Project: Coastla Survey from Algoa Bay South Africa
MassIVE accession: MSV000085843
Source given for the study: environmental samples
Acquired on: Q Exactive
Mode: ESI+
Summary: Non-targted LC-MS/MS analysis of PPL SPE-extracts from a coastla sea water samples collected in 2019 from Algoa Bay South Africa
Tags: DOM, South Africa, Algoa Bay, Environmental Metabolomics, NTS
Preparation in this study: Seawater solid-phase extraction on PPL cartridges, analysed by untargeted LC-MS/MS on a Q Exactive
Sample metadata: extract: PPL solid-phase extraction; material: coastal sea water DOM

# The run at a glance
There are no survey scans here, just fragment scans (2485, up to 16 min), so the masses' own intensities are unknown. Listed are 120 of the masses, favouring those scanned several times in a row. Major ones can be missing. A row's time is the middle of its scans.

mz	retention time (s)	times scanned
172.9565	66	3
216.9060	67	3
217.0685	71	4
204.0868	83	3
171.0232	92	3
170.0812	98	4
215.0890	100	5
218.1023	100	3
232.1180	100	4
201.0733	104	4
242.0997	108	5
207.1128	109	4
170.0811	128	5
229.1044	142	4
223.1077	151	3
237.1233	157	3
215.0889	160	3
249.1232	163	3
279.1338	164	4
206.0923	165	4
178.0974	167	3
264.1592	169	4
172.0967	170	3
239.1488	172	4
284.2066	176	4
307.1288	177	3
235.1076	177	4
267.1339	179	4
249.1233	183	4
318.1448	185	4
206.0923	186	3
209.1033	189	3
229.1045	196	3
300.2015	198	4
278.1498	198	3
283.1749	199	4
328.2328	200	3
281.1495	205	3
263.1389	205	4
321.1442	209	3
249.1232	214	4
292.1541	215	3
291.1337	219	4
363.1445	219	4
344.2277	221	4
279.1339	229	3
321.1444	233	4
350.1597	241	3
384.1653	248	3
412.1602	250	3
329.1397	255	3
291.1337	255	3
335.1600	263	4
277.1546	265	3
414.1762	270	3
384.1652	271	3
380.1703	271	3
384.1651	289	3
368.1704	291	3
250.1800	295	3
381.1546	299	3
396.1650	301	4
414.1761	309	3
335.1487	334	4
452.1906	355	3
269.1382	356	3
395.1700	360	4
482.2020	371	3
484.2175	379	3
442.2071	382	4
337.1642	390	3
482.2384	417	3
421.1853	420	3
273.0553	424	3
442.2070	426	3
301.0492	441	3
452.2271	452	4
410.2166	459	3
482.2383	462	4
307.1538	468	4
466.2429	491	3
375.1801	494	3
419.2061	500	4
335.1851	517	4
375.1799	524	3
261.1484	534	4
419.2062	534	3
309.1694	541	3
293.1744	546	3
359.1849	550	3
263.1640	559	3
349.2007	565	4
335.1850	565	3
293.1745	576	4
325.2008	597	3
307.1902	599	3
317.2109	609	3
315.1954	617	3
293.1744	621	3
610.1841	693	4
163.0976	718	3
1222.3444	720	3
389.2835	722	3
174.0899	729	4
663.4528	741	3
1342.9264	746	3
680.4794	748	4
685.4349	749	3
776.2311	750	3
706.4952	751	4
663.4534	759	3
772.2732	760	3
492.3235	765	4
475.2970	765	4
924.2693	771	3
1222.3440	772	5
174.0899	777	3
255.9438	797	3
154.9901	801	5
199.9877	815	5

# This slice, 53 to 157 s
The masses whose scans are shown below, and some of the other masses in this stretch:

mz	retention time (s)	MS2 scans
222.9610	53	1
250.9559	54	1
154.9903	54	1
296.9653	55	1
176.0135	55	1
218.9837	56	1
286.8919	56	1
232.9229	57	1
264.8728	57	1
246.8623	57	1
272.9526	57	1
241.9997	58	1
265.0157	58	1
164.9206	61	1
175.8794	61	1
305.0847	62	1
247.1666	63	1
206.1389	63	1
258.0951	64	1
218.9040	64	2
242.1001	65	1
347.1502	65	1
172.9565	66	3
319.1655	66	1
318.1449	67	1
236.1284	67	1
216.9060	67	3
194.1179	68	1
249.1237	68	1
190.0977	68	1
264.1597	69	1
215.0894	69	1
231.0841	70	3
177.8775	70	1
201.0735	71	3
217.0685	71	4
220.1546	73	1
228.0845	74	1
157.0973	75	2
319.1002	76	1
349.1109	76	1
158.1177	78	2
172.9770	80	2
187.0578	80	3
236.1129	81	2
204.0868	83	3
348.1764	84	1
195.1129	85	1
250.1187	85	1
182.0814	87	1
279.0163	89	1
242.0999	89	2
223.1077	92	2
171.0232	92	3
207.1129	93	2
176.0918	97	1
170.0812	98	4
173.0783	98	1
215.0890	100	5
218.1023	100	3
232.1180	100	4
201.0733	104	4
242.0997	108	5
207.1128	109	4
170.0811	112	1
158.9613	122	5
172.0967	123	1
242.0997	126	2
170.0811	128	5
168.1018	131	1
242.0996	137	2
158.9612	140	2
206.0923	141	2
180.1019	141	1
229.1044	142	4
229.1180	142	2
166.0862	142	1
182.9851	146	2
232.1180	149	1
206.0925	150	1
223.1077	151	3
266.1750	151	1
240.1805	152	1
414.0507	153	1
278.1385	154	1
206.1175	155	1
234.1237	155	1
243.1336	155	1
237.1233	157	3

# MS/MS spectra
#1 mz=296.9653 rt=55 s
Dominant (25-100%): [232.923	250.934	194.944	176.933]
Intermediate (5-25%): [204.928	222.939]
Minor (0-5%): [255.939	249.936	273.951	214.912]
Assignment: Reads as inorganic or metal-containing ion.

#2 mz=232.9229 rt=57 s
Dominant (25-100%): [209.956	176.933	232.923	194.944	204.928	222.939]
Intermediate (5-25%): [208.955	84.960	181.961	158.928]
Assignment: Reads as inorganic or metal-containing ion.

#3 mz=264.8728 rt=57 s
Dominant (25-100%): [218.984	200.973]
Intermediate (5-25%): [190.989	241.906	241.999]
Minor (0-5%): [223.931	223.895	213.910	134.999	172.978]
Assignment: Reads as inorganic or metal-containing ion.

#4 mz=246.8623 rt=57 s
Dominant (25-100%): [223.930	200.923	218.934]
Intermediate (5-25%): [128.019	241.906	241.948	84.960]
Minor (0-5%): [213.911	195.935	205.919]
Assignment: Reads as inorganic or metal-containing ion.

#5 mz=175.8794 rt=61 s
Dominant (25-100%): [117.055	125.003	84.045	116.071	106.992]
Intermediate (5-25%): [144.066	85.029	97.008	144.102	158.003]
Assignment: Unknown.

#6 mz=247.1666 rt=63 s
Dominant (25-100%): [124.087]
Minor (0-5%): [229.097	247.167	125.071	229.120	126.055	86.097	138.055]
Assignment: Possibly a dimer of the ion at 124.087. Fragments with one fitting formula: 124.087 C6H10N3+. Ranked ion formulas (unconfirmed): C12H19N6+, score 0.22.

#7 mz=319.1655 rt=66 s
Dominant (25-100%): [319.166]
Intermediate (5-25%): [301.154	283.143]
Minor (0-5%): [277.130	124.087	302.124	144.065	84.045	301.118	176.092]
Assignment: Losses from the precursor: H2O to 301.154. Fragments with one fitting formula: 144.065 C6H10NO3+, 124.087 C6H10N3+.

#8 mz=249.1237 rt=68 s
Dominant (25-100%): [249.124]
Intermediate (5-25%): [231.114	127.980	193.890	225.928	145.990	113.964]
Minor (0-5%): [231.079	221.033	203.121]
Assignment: Composition C13H17N2O3+; not identified further. This scan alone may not settle the call.

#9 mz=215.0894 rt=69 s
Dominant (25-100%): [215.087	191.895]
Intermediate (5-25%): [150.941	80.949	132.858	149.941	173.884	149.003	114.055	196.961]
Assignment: Unassigned.

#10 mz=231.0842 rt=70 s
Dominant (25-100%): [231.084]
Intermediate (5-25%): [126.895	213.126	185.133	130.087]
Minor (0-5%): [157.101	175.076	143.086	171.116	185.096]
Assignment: Fragments with one fitting formula: 157.101 C12H13+, 143.086 C11H11+.

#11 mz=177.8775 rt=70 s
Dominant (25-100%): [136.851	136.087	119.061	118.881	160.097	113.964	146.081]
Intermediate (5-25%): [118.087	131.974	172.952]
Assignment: Unknown.

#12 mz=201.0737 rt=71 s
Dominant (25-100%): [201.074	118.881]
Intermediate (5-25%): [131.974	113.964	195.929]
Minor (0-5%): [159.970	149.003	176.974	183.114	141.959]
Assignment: Ion formula probably C7H14NaO5+. This scan alone may not settle the call.

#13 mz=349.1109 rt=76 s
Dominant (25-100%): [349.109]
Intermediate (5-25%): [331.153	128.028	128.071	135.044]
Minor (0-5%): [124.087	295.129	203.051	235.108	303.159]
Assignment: Fragments with one fitting formula: 128.071 C6H10NO2+, 124.087 C6H10N3+.

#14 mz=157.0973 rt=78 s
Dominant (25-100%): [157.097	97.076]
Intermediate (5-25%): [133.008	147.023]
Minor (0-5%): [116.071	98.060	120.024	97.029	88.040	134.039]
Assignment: Ion formula probably C7H13N2O2+.
Fragment ions: 157.097: C7H13N2O2+ precursor; 116.071: C5H10NO2+ (C2H3N lost); 98.060: C5H8NO+ (C2H5NO lost); 97.076: C5H9N2+ (C2H4O2 lost)

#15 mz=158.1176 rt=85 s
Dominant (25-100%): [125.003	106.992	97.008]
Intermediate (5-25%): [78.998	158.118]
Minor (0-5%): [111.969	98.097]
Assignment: Ion formula probably C8H16NO2+. Some main peaks are unassigned, so the spectrum may be mixed.

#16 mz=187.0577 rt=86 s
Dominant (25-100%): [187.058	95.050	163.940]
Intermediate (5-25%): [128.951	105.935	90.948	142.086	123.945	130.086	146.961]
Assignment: Ion formula probably C6H12NaO5+. This ion alone may not settle the call.

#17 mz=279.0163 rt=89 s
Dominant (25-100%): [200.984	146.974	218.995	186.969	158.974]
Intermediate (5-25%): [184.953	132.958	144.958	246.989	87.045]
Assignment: Losses from the precursor: C2H4O2 to 218.995, C5H8O4 to 146.974, C6H10O4 to 132.958. Fragments with one fitting formula: 87.045 C4H7O2+.

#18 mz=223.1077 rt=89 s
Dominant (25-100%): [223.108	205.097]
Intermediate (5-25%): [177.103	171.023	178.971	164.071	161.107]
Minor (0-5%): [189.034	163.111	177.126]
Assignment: C11H15N2O3+; most likely C11H14N2O3 as [M+H]+. No structure assigned.
Fragment ions: 223.108: C11H15N2O3+ precursor; 205.097: C11H13N2O2+ (H2O lost); 177.103: C10H13N2O+ (CH2O2 lost); 164.071: C9H10NO2+ (C2H5NO lost)

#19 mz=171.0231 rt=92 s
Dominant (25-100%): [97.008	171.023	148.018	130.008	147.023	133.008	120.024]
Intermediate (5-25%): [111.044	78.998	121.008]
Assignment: Fragments with one fitting formula: 111.044 C6H7O2+.

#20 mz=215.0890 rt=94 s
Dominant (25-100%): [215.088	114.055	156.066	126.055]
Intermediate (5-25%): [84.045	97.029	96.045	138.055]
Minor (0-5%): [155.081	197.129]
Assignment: Ion formula probably C8H16NaO5+. This scan alone may not settle the call.

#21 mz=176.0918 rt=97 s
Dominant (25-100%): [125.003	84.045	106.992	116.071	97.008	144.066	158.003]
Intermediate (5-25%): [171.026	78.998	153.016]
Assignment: C7H14NO4+; most likely C7H13NO4 as [M+H]+. No structure assigned. Some main peaks are unassigned, so the spectrum may be mixed.

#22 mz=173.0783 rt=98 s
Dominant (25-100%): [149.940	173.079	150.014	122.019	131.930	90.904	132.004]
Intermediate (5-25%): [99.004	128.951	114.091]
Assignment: Ion formula probably C6H14NaO4+. This spectrum alone may not be enough to confirm it. Some main peaks are unassigned, so the spectrum may be mixed.

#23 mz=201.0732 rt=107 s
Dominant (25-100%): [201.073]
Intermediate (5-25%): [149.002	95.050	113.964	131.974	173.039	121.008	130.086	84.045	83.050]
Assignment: Not annotated.

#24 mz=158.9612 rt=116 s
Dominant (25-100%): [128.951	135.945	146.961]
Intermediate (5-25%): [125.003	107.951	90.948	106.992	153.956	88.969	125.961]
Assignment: Reads as inorganic or metal-containing ion.

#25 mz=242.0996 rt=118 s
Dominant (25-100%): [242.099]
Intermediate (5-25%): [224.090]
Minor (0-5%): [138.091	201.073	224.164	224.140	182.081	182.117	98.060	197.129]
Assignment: Ion formula probably C9H17NNaO5+.
Fragment ions: 242.099: C9H17NNaO5+ precursor; 224.090: C9H15NNaO4+ (H2O lost); 201.073: C7H14NaO5+ (C2H3N lost); 182.081: C9H12NO3+; 138.091: C8H12NO+; 98.060: C5H8NO+ (C4H9NaO4 lost)

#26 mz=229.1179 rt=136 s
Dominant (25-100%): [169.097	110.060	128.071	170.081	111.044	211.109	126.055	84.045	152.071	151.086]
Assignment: Composition C10H17N2O4+; not identified further.
Fragment ions: 211.109: C10H15N2O3+ (H2O lost); 170.081: C8H12NO3+ (C2H5NO lost); 169.097: C8H13N2O2+ (C2H4O2 lost); 152.071: C8H10NO2+ (C2H7NO2 lost); 151.086: C8H11N2O+ (C2H6O3 lost); 128.071: C6H10NO2+ (C4H7NO2 lost); 126.055: C6H8NO2+ (C4H9NO2 lost); 111.044: C6H7O2+ (C4H10N2O2 lost); 110.060: C6H8NO+ (C4H9NO3 lost); 84.045: C4H6NO+ (C6H11NO3 lost)

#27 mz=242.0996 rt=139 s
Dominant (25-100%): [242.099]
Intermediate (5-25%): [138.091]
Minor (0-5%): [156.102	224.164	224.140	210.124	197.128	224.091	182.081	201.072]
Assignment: C9H17NNaO5+; most likely C9H17NO5 as [M+Na]+. No structure assigned. Likely class: Organooxygen compounds. This ion alone may not settle the call.
Fragment ions: 242.099: C9H17NNaO5+ precursor; 182.081: C9H12NO3+; 156.102: C8H14NO2+ (CH3NaO3 lost); 138.091: C8H12NO+

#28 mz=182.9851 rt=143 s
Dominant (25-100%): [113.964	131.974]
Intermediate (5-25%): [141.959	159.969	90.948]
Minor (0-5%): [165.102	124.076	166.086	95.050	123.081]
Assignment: Reads as inorganic or metal-containing ion. This scan alone may not settle the call.

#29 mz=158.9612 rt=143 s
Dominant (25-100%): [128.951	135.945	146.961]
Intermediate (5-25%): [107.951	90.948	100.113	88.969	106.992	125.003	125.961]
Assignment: Reads as inorganic or metal-containing ion.

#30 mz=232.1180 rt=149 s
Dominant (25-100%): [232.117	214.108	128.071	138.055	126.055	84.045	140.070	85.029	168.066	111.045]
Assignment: Losses from the precursor: H2O to 214.108. Fragments with one fitting formula: 140.070 C7H10NO2+, 128.071 C6H10NO2+, 126.055 C6H8NO2+, 111.045 C6H7O2+, 84.045 C4H6NO+. Possible markers: 84.045 (glutamate or glutamine fragment).

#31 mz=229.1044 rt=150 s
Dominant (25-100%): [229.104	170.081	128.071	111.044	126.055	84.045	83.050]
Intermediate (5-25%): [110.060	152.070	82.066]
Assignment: Fragments with one fitting formula: 170.081 C8H12NO3+, 152.070 C8H10NO2+, 110.060 C6H8NO+.

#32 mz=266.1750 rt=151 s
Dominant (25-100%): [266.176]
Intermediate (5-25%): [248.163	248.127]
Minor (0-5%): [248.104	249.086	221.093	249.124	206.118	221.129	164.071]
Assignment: C15H24NO3+; most likely C15H23NO3 as [M+H]+. No structure assigned.

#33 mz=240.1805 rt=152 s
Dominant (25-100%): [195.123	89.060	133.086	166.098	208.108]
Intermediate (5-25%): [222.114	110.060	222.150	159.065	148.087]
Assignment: Ion formula probably C10H26NO5+.
Fragment ions: 195.123: C8H19O5+ (C2H7N lost); 89.060: C4H9O2+

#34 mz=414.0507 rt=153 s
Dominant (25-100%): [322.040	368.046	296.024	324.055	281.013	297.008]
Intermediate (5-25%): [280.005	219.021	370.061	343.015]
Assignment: Losses from the precursor: CH2O2 to 368.046. Ranked ion formulas (unconfirmed): C18H18Cl2NO6+, score 0.28.

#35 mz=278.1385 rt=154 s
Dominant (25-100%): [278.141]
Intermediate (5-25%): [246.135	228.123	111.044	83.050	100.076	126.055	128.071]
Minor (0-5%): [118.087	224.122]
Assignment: Fragments with one fitting formula: 128.071 C6H10NO2+, 126.055 C6H8NO2+, 118.087 C5H12NO2+, 111.044 C6H7O2+, 100.076 C5H10NO+.

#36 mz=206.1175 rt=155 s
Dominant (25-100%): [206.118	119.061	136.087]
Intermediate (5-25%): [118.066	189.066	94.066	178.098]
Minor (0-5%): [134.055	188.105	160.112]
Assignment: Ion formula probably C12H16NO2+.

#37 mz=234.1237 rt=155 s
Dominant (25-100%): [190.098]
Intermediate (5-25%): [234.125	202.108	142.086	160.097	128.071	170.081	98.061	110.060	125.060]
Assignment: Ion formula probably C12H16N3O2+.
Fragment ions: 234.125: C12H16N3O2+ precursor; 190.098: C10H12N3O+ (C2H4O lost); 142.086: C7H12NO2+ (C5H4N2 lost); 128.071: C6H10NO2+ (C6H6N2 lost); 125.060: C7H9O2+ (C5H7N3 lost); 110.060: C6H8NO+ (C6H8N2O lost); 98.061: C5H8NO+ (C7H8N2O lost)

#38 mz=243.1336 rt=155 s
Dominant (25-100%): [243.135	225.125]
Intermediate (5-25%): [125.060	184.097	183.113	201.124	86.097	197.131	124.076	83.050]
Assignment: Ion formula probably C11H19N2O4+.
Fragment ions: 243.135: C11H19N2O4+ precursor; 201.124: C9H17N2O3+ (C2H2O lost); 184.097: C9H14NO3+ (C2H5NO lost); 183.113: C9H15N2O2+ (C2H4O2 lost); 125.060: C7H9O2+ (C4H10N2O2 lost); 124.076: C7H10NO+ (C4H9NO3 lost); 86.097: C5H12N+ (C6H7NO4 lost); 83.050: C5H7O+ (C6H12N2O3 lost)

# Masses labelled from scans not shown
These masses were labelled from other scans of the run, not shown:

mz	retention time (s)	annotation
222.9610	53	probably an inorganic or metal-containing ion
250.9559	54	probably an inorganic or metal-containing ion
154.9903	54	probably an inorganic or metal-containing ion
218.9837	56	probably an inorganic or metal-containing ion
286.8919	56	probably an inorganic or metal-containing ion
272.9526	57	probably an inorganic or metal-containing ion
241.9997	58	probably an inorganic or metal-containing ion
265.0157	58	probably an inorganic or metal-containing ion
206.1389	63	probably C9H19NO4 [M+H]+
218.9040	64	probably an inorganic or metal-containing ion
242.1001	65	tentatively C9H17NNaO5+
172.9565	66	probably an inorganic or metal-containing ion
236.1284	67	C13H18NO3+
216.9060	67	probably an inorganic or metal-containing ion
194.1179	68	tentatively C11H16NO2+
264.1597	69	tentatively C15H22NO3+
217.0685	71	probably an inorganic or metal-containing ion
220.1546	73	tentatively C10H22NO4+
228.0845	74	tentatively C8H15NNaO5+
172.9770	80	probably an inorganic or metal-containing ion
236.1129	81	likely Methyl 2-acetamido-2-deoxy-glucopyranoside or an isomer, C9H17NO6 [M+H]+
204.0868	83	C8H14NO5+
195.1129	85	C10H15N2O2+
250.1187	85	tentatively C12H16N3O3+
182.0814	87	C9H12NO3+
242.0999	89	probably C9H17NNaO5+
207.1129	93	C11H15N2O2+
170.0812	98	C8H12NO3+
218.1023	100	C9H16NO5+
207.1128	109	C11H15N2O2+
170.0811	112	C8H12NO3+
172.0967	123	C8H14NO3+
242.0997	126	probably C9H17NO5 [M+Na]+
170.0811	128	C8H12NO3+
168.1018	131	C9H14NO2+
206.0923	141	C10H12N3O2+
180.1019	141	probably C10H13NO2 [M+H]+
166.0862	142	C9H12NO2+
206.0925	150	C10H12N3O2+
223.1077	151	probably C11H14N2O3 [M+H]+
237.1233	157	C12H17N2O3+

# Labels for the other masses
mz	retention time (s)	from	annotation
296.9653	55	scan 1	probably an inorganic or metal-containing ion
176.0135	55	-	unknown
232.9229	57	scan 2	probably an inorganic or metal-containing ion
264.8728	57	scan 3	probably an inorganic or metal-containing ion
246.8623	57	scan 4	probably an inorganic or metal-containing ion
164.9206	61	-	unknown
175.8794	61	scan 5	unknown
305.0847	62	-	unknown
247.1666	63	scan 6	unknown
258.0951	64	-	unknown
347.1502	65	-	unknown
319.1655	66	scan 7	unknown
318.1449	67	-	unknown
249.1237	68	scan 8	probably C13H17N2O3+
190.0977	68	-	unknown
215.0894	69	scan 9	unknown
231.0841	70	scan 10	unknown
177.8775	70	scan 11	unknown
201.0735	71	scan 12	tentatively C7H14NaO5+
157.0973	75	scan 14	tentatively C7H13N2O2+
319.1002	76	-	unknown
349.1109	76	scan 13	unknown
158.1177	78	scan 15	tentatively C8H16NO2+ (the spectrum may be mixed)
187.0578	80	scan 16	tentatively C6H12NaO5+
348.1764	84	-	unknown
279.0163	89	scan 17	unknown
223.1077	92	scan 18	probably C11H14N2O3 [M+H]+
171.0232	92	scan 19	unknown
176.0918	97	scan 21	probably C7H13NO4 [M+H]+ (the spectrum may be mixed)
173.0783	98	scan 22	tentatively C6H14NaO4+ (the spectrum may be mixed)
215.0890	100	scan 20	tentatively C8H16NaO5+
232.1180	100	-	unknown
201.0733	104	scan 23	unknown
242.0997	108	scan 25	tentatively C9H17NNaO5+
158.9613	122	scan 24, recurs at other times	probably an inorganic or metal-containing ion (perhaps background, or a peak's tail)
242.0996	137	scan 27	probably C9H17NO5 [M+Na]+
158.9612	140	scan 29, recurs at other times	probably an inorganic or metal-containing ion (perhaps background, or a peak's tail)
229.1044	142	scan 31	unknown
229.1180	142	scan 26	C10H17N2O4+
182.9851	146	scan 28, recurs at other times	probably an inorganic or metal-containing ion (perhaps background, or a peak's tail)
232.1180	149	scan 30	unknown
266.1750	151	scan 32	probably C15H23NO3 [M+H]+
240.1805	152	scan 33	tentatively C10H26NO5+, in a PEG-type series, so probably a contaminant
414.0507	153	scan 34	unknown
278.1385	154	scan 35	unknown
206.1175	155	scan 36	tentatively C12H16NO2+
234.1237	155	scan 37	tentatively C12H16N3O2+
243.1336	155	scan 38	tentatively C11H19N2O4+